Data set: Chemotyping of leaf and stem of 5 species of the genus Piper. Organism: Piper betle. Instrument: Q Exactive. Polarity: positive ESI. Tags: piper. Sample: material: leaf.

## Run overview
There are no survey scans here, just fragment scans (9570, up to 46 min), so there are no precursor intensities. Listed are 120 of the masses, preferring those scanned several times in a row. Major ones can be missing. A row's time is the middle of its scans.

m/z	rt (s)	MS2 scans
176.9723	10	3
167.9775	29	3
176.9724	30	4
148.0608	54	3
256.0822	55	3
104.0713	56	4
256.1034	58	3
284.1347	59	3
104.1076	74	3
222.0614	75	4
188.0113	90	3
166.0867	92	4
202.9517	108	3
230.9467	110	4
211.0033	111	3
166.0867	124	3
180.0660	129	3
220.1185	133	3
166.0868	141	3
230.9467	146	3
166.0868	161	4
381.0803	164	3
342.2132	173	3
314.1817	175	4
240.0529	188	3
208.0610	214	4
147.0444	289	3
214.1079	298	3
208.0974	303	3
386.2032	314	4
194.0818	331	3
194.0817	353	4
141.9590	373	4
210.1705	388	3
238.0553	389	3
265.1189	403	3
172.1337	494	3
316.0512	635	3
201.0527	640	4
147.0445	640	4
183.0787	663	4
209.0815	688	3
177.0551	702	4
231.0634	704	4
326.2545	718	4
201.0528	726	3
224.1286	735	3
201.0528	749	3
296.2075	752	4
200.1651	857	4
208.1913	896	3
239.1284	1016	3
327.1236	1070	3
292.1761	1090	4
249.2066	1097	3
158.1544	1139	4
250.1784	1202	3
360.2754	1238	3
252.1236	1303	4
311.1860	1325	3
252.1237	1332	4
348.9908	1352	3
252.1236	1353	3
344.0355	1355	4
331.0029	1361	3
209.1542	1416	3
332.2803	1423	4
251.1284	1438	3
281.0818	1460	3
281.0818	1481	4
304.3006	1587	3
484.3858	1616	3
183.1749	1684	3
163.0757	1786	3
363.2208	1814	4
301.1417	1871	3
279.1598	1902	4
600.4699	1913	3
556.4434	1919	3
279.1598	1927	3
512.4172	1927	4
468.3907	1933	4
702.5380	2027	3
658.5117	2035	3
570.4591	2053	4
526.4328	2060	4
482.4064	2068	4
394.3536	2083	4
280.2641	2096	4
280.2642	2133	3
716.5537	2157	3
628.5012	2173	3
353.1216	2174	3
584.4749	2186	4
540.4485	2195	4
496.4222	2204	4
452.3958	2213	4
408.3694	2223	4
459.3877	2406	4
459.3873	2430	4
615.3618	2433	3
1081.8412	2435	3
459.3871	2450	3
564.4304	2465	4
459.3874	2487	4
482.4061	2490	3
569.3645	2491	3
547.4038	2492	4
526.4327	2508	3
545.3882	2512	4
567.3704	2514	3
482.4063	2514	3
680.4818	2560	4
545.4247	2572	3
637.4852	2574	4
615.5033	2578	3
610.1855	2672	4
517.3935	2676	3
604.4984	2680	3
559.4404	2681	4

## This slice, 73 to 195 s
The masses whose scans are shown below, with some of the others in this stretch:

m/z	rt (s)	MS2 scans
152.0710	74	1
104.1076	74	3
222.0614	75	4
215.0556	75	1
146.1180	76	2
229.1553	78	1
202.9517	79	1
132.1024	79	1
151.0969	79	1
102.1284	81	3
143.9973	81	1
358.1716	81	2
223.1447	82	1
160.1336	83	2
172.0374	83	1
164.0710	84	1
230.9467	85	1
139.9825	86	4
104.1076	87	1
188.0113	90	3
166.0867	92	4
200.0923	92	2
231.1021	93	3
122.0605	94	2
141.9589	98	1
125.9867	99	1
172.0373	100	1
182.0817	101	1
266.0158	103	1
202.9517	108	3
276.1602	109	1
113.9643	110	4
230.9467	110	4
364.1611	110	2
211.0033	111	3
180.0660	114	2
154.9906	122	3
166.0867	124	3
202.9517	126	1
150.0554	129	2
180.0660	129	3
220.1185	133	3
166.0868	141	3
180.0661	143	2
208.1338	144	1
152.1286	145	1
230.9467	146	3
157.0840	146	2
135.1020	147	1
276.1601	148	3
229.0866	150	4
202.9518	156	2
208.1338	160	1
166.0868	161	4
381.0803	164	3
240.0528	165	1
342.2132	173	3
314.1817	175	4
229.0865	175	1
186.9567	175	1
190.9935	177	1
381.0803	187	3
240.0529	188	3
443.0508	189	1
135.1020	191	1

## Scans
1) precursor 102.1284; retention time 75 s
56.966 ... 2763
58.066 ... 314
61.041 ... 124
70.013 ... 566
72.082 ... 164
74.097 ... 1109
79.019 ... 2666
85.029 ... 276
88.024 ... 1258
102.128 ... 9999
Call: Precursor loses C2H4 to 74.097.

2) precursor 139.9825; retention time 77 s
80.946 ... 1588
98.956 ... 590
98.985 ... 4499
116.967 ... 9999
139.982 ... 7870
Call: Reads as inorganic or metal-containing ion. (p = 0.80)

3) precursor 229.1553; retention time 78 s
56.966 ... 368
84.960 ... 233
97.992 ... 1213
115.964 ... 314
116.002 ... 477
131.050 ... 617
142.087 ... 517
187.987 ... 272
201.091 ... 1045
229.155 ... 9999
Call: Best ion formula, uncertain: C11H21N2O3+. The call may need more than this one scan.

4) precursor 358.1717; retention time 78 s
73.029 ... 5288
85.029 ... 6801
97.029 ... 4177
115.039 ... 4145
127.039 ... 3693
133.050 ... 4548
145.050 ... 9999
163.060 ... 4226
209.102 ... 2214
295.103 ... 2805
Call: [M+NH4]+ of C13H24O10; a weak lead is Gaultherioside, CCOC1OC(COC2OCC(O)C(O)C2O)C(O)C(O)C1O or something close to it. (p = 0.56). Class: Organooxygen compounds.
Assigned peaks: 73.029: C3H5O2+ | 85.029: C4H5O2+ | 97.029: C5H5O2+ | 115.039: C5H7O3+ | 127.039: C6H7O3+ | 133.050: C5H9O4+ | 145.050: C6H9O4+ | 163.060: C6H11O5+ (loss of C7H17NO5) | 209.102: C8H17O6+ (loss of C5H11NO4) | 295.103: C11H19O9+

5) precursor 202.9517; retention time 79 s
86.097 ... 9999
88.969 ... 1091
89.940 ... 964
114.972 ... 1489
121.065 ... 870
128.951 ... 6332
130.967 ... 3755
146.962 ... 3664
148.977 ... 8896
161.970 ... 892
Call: Reads as inorganic or metal-containing ion. (p = 0.80)

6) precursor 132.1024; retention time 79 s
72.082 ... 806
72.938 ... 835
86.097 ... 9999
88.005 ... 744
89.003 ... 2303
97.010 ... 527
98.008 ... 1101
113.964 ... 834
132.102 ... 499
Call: Ion C6H14NO2+, likely [M+H]+ of C6H13NO2; structure open. (p = 0.96).
Assigned peaks: 72.082: C4H10N+ (loss of C2H4O2) | 86.097: C5H12N+ (loss of CH2O2) | 132.102: C6H14NO2+ (precursor)
Structure candidates for C6H13NO2 [M+H]+, most likely first: Leucine, CC(C)CC(N)C(=O)O, p=0.13 | Isoleucine, CCC(C)C(N)C(=O)O, p=0.06 | Norleucine, CCCCC(N)C(=O)O, p=0.04 | none of these, p=0.77

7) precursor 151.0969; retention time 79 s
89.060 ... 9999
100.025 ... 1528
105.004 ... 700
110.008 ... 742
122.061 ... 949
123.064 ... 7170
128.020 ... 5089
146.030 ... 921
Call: [M+H]+ of C6H14O4, probably Triethylene glycol, OCCOCCOCCO.

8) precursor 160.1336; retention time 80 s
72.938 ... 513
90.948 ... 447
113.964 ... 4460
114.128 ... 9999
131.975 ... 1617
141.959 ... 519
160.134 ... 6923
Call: Ion formula C8H18NO2+; adduct and structure open. (p = 1.00). Class: Carboxylic acids and derivatives.
Assigned peaks: 114.128: C7H16N+ (loss of CH2O2) | 160.134: C8H18NO2+ (precursor)

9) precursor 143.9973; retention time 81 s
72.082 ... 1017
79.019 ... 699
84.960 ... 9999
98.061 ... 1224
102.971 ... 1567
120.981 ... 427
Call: Probably not a sample metabolite as such: calcium adduct ion, CaC3H6NO3+. (p = 0.58)

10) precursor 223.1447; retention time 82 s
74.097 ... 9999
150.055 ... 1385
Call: Ion formula C12H19N2O2+; adduct and structure open. (p = 0.96).
Assigned peaks: 74.097: C4H12N+ (loss of C8H7NO2) | 150.055: C8H8NO2+ (loss of C4H11N)

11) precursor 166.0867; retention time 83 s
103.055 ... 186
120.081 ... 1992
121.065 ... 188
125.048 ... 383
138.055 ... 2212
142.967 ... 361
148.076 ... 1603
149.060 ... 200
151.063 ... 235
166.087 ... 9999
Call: Ion C9H12NO2+, likely [M+H]+ of C9H11NO2; structure open. (p = 0.75).
Assigned peaks: 103.055: C8H7+ (loss of CH5NO2) | 120.081: C8H10N+ (loss of CH2O2) | 121.065: C8H9O+ (loss of CH3NO) | 125.048: C6H7NO2+• | 138.055: C7H8NO2+ (loss of C2H4) | 148.076: C9H10NO+ (loss of H2O) | 149.060: C9H9O2+ (loss of NH3) | 151.063: C8H9NO2+• | 166.087: C9H12NO2+ (precursor)

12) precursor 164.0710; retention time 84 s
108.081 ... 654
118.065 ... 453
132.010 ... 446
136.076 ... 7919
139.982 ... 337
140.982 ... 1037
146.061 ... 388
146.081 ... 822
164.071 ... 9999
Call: Ion formula C9H10NO2+; adduct and structure open. (p = 1.00).
Assigned peaks: 108.081: C7H10N+ (loss of C2O2) | 118.065: C8H8N+ (loss of CH2O2) | 136.076: C8H10NO+ (loss of CO) | 146.061: C9H8NO+ (loss of H2O) | 164.071: C9H10NO2+ (precursor)

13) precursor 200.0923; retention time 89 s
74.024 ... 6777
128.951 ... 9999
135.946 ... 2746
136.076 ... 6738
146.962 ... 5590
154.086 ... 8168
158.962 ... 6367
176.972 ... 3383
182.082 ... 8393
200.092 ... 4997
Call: Ion formula C9H14NO4+; adduct and structure open. (p = 0.91).
Assigned peaks: 74.024: C2H4NO2+ (loss of C7H10O2) | 136.076: C8H10NO+ (loss of CH2O2 + H2O) | 154.086: C8H12NO2+ (loss of CH2O2) | 182.082: C9H12NO3+ (loss of H2O) | 200.092: C9H14NO4+ (precursor)
Structure candidates for C9H13NO4 [M+H]+, most likely first: 2-amino-4-but-2-ynylpentanedioic acid, CC#CCC(CC(N)C(=O)O)C(=O)O, p=0.06 | NC1(C(=O)O)C(O)CC2CC(=O)CC21, p=0.05 | NC(CC1(O)C=CC(O)C=C1)C(=O)O (in silico), p=0.03 | none of these, p=0.86

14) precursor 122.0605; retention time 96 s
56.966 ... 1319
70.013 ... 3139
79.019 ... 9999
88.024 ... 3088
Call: Best ion formula, uncertain: C7H8NO+. May be an in-source fragment. (p = 0.54).
Assigned peaks: 79.019: C5H3O+ (loss of C2H5N)

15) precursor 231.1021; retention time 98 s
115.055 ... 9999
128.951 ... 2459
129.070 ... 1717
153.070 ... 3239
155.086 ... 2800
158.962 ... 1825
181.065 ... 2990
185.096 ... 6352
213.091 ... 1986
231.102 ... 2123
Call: Level 2: Kawain | C14H14O3 | [M+H]+ | COC1=CC(=O)OC(C=Cc2ccccc2)C1.
Assigned peaks: 115.055: C9H7+ (loss of C5H8O3) | 129.070: C10H9+ (loss of C4H6O3) | 153.070: C12H9+ (loss of C2H6O3) | 155.086: C12H11+ (loss of C2H4O3) | 181.065: C13H9O+ | 185.096: C13H13O+ (loss of CH2O2) | 213.091: C14H13O2+ (loss of H2O) | 231.102: C14H15O3+ (precursor)

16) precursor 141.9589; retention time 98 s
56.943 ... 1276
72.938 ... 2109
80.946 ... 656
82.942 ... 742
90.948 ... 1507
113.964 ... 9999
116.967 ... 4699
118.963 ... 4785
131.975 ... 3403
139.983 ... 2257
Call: Reads as inorganic or metal-containing ion. (p = 0.80)

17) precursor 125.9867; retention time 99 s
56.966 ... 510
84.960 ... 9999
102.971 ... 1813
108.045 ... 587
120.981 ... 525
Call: Probably not a sample metabolite as such: calcium adduct ion, CaC3H4NO2+. (p = 0.65)

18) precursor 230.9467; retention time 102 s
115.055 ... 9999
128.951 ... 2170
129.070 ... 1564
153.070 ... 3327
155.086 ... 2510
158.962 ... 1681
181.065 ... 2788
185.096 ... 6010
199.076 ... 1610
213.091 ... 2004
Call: Reads as inorganic or metal-containing ion. A better scan would help confirm this. (p = 0.78)

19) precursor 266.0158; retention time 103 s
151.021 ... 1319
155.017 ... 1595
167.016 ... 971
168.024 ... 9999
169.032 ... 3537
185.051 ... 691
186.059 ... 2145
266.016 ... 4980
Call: Formula candidates: C8H12NO5S2+, score 0.66. The first would be C8H11NO5S2 as [M+H]+. Assuming C8H12NO5S2+: assigned product ions: 186.059 C8H12NO2S+, 169.032 C8H9O2S+, 167.016 C8H7O2S+, 155.017 C7H7O2S+. Precursor loses SO3 to 186.059.

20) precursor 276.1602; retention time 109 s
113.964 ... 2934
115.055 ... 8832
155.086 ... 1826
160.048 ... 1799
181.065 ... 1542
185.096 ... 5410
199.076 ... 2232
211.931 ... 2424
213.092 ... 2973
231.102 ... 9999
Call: Ion formula C16H22NO3+; adduct and structure open. (p = 0.99).
Assigned peaks: 115.055: C9H7+ (loss of C7H15NO3) | 155.086: C12H11+ (loss of C4H11NO3) | 181.065: C13H9O+ | 185.096: C13H13O+ (loss of C3H9NO2) | 199.076: C13H11O2+ | 213.092: C14H13O2+ | 231.102: C14H15O3+ (loss of C2H7N)

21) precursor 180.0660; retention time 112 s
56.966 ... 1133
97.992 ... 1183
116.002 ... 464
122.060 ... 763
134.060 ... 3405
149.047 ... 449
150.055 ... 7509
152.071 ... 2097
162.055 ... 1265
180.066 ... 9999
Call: Ion C9H10NO3+, likely [M+H]+ of C9H9NO3; structure open. (p = 0.88).
Assigned peaks: 122.060: C7H8NO+ (loss of C2H2O2) | 134.060: C8H8NO+ (loss of CH2O2) | 150.055: C8H8NO2+ (loss of CH2O) | 152.071: C8H10NO2+ (loss of CO) | 162.055: C9H8NO2+ (loss of H2O) | 180.066: C9H10NO3+ (precursor)

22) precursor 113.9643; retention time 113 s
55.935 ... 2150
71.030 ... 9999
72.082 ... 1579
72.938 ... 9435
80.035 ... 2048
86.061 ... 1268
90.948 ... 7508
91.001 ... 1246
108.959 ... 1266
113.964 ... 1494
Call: Probably not a sample metabolite as such: iron adduct ion, FeC2H4NO+. (p = 0.97)

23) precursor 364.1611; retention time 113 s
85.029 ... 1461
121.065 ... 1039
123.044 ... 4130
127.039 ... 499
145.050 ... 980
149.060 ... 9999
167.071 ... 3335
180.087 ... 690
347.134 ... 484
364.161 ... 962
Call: Ion C15H26NO9+, likely [M+NH4]+ of C15H22O9; structure open. (p = 0.99).
Assigned peaks: 85.029: C4H5O2+ | 121.065: C8H9O+ | 123.044: C7H7O2+ | 127.039: C6H7O3+ | 145.050: C6H9O4+ | 149.060: C9H9O2+ | 167.071: C9H11O3+ (loss of C6H15NO6) | 180.087: C6H14NO5+ (loss of C9H12O4) | 347.134: C15H23O9+ (loss of NH3) | 364.161: C15H26NO9+ (precursor)

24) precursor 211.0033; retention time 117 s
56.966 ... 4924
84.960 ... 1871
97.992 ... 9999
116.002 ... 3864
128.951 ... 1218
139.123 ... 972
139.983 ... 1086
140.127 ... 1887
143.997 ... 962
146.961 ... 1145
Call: Probably not a sample metabolite as such: calcium adduct ion, CaC6H7N2O4+. (p = 0.51)

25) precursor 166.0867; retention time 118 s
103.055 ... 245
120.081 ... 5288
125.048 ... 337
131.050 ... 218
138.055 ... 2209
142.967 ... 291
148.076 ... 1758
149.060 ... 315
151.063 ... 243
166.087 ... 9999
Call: [M+H]+ of C9H11NO2, probably Phenylalanine, NC(Cc1ccccc1)C(=O)O. (p = 0.73).
Assigned peaks: 103.055: C8H7+ (loss of CH5NO2) | 120.081: C8H10N+ phenylalanine immonium | 131.050: C9H7O+ (loss of H2O + NH3) | 138.055: C7H8NO2+ (loss of C2H4) | 148.076: C9H10NO+ (loss of H2O) | 149.060: C9H9O2+ (loss of NH3) | 166.087: C9H12NO2+ (precursor)
Structure candidates for C9H11NO2 [M+H]+, most likely first: Phenylalanine, NC(Cc1ccccc1)C(=O)O, p=0.73 | none of these, p=0.27

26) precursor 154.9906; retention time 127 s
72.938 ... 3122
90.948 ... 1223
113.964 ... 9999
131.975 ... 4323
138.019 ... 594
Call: Reads as inorganic or metal-containing ion. (p = 0.80)

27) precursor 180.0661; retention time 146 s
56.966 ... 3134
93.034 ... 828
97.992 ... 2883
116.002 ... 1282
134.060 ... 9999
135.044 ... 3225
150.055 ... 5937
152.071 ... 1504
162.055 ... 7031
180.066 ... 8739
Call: Ion C9H10NO3+, likely [M+H]+ of C9H9NO3; structure open. (p = 0.88).
Assigned peaks: 93.034: C6H5O+ (loss of C3H5NO2) | 134.060: C8H8NO+ (loss of CH2O2) | 135.044: C8H7O2+ (loss of CH3NO) | 150.055: C8H8NO2+ (loss of CH2O) | 152.071: C8H10NO2+ (loss of CO) | 162.055: C9H8NO2+ (loss of H2O) | 180.066: C9H10NO3+ (precursor)

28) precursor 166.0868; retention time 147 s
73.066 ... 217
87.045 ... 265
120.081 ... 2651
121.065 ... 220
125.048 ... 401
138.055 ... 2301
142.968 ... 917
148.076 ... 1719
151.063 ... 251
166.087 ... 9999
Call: Ion formula C9H12NO2+; adduct and structure open. (p = 1.00).
Assigned peaks: 73.066: C4H9O+ (loss of C5H3NO) | 87.045: C4H7O2+ (loss of C5H5N) | 120.081: C8H10N+ (loss of CH2O2) | 121.065: C8H9O+ (loss of CH3NO) | 125.048: C6H7NO2+• | 138.055: C7H8NO2+ (loss of C2H4) | 148.076: C9H10NO+ (loss of H2O) | 166.087: C9H12NO2+ (precursor)

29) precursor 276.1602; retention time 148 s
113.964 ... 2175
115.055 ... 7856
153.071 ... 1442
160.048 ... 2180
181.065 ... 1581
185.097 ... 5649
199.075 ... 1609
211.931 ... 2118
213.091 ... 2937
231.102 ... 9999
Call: Ion formula C16H22NO3+; adduct and structure open. (p = 0.99).
Assigned peaks: 115.055: C9H7+ (loss of C7H15NO3) | 181.065: C13H9O+ | 185.097: C13H13O+ (loss of C3H9NO2) | 199.075: C13H11O2+ | 213.091: C14H13O2+ | 231.102: C14H15O3+ (loss of C2H7N)

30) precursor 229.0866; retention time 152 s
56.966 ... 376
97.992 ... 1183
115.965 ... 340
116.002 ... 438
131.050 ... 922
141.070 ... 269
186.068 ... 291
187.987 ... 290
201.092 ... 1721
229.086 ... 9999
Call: [M+H]+ of C14H12O3, probably Desmethoxyyangonin, COc1cc(C=Cc2ccccc2)oc(=O)c1. (p = 0.73).
Assigned peaks: 131.050: C9H7O+ (loss of C5H6O2) | 141.070: C11H9+ (loss of C3H4O3) | 186.068: C12H10O2+• | 201.092: C13H13O2+ (loss of CO) | 229.086: C14H13O3+ (precursor)
Structure candidates for C14H12O3 [M+H]+, most likely first: Desmethoxyyangonin, COc1cc(C=Cc2ccccc2)oc(=O)c1, p=0.73 | 2-methoxy-6-[(E)-2-phenylethenyl]pyran-4-one, COc1cc(=O)cc(C=Cc2ccccc2)o1, p=0.04 | none of these, p=0.23

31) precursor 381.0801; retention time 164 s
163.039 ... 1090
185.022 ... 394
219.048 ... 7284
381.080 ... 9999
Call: Ion C15H18NaO10+, likely [M+Na]+ of C15H18O10; structure open. (p = 0.77).
Assigned peaks: 163.039: C9H7O3+ | 185.022: C9H6NaO3+ (loss of C6H12O7) | 219.048: C6H12NaO7+ (loss of C9H6O3) | 381.080: C15H18NaO10+ (precursor)
Structure candidates for C15H18O10 [M+Na]+, most likely first: O=C(C=Cc1ccc(O)c(O)c1)OOCC1OC(O)C(O)C(O)C1O, p=0.14 | none of these, p=0.86

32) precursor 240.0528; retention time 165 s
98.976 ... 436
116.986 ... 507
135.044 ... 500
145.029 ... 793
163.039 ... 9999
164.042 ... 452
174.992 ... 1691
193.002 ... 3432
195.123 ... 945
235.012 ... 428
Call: Probably not a sample metabolite as such: calcium adduct ion, CaC6H16O7+. (p = 0.62)

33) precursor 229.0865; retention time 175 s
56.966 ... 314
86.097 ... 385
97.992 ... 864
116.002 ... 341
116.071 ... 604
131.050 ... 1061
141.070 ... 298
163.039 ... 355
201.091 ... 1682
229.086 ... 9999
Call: Precursor loses CO to 201.091. Fragments with one fitting formula: 141.070 C11H9+.

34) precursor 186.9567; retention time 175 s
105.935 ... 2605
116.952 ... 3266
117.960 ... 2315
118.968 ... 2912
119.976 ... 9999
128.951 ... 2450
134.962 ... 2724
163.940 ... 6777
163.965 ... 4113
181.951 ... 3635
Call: Reads as inorganic or metal-containing ion. (p = 0.80)

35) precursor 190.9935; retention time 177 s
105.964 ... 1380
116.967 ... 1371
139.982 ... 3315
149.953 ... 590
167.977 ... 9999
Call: Reads as inorganic or metal-containing ion. (p = 0.80)

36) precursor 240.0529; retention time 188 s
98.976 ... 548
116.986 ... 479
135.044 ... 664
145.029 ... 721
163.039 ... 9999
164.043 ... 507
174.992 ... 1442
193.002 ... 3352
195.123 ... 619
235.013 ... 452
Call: Probably not a sample metabolite as such: calcium adduct ion, CaC6H16O7+. (p = 0.62)

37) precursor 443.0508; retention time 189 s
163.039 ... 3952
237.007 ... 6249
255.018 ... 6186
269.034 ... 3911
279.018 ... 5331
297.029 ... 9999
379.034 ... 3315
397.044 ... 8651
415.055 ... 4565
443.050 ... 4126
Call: Reads as metal adduct ion. (p = 0.76)

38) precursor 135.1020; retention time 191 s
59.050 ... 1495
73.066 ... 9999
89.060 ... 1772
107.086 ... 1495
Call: [M+H]+ of C6H14O3; a weak lead is 2-(2-Ethoxyethoxy)ethanol, CCOCCOCCO or something close to it. (p = 0.53). Class: Organooxygen compounds.
Assigned peaks: 59.050: C3H7O+ (loss of C3H8O2) | 73.066: C4H9O+ (loss of C2H6O2) | 89.060: C4H9O2+ (loss of C2H6O)
Structure candidates for C6H14O3 [M+H]+, most likely first: 2-(2-Ethoxyethoxy)ethanol, CCOCCOCCO, p=0.47 | none of these, p=0.53

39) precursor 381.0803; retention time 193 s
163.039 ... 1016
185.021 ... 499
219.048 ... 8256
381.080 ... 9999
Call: Ion C15H18NaO10+, likely [M+Na]+ of C15H18O10; structure open. (p = 0.76).
Assigned peaks: 163.039: C9H7O3+ | 185.021: C9H6NaO3+ (loss of C6H12O7) | 219.048: C6H12NaO7+ (loss of C9H6O3) | 381.080: C15H18NaO10+ (precursor)
Structure candidates for C15H18O10 [M+Na]+, most likely first: O=C(C=Cc1ccc(O)c(O)c1)OOCC1OC(O)C(O)C(O)C1O, p=0.09 | O=C(C=Cc1ccc(O)c(O)c1)OCC(O)C(O)C(O)C(O)C(=O)O (in silico), p=0.07 | O=C(C=Cc1ccc(O)c(O)c1)OC(=O)C(O)C(O)C(O)C(O)CO, p=0.05 | none of these, p=0.79

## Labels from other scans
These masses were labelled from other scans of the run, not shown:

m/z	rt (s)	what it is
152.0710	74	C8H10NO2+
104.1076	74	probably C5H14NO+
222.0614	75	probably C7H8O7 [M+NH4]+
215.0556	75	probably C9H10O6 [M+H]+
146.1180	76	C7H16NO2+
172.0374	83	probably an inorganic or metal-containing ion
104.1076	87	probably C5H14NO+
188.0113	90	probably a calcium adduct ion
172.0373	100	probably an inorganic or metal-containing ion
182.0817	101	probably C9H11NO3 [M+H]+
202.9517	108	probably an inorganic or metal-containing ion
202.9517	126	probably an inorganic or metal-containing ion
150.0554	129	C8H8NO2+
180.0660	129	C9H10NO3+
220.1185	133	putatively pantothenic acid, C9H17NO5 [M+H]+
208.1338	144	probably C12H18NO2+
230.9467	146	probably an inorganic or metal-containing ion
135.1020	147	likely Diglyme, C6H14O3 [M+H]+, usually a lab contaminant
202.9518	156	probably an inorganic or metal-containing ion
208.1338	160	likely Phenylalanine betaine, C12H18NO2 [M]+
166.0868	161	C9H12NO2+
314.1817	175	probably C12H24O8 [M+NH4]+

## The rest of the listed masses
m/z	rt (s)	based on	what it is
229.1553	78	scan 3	tentatively C11H21N2O3+
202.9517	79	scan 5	probably an inorganic or metal-containing ion
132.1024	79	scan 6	probably C6H13NO2 [M+H]+
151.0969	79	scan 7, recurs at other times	likely Triethylene glycol, C6H14O4 [M+H]+, usually a lab contaminant (perhaps background, or a peak's tail)
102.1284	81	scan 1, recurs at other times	unassigned (perhaps background, or a peak's tail)
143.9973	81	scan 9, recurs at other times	probably a calcium adduct ion (perhaps background, or a peak's tail)
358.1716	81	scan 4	tentatively Gaultherioside or an isomer, C13H24O10 [M+NH4]+
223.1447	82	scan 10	C12H19N2O2+
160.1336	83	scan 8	C8H18NO2+
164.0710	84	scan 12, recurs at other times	C9H10NO2+ (perhaps background, or a peak's tail)
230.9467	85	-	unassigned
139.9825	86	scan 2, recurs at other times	probably an inorganic or metal-containing ion (perhaps background, or a peak's tail)
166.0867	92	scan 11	probably C9H11NO2 [M+H]+
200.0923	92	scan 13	C9H14NO4+
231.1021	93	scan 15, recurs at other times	putatively Kawain, C14H14O3 [M+H]+ (perhaps background, or a peak's tail)
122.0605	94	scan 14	tentatively C7H8NO+
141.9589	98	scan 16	probably an inorganic or metal-containing ion
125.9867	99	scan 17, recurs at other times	probably a calcium adduct ion (perhaps background, or a peak's tail)
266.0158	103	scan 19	unassigned
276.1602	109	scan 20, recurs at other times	C16H22NO3+ (perhaps background, or a peak's tail)
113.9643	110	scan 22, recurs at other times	probably an iron adduct ion (perhaps background, or a peak's tail)
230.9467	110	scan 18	probably an inorganic or metal-containing ion
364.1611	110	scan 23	probably C15H22O9 [M+NH4]+
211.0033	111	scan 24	probably a calcium adduct ion
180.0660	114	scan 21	probably C9H9NO3 [M+H]+
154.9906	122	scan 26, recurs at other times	probably an inorganic or metal-containing ion (perhaps background, or a peak's tail)
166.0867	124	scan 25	likely Phenylalanine, C9H11NO2 [M+H]+
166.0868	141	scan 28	C9H12NO2+
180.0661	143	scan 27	probably C9H9NO3 [M+H]+
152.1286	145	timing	probably [M+NH4]+ of the molecule that gives 135.1020 (likely Diglyme), usually a lab contaminant
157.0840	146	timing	probably [M+Na]+ of the molecule that gives 135.1020 (likely Diglyme), usually a lab contaminant
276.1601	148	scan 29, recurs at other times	C16H22NO3+ (perhaps background, or a peak's tail)
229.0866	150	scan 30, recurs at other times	likely Desmethoxyyangonin, C14H12O3 [M+H]+ (perhaps background, or a peak's tail)
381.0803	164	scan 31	probably C15H18O10 [M+Na]+
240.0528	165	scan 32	probably a calcium adduct ion
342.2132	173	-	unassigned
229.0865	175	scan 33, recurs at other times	unassigned (perhaps background, or a peak's tail)
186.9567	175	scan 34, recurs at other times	probably an inorganic or metal-containing ion (perhaps background, or a peak's tail)
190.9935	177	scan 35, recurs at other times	probably an inorganic or metal-containing ion (perhaps background, or a peak's tail)
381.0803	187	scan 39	probably C15H18O10 [M+Na]+
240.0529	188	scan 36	probably a calcium adduct ion
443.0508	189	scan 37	probably a metal adduct ion
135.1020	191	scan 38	tentatively 2-(2-Ethoxyethoxy)ethanol or an isomer, C6H14O3 [M+H]+, usually a lab contaminant

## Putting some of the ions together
- At 147 s, 3 masses probably come from one molecule, likely Diglyme (C6H14O3), usually a lab contaminant: 135.1020 [M+H]+, 157.0840 [M+Na]+ and 152.1286 [M+NH4]+.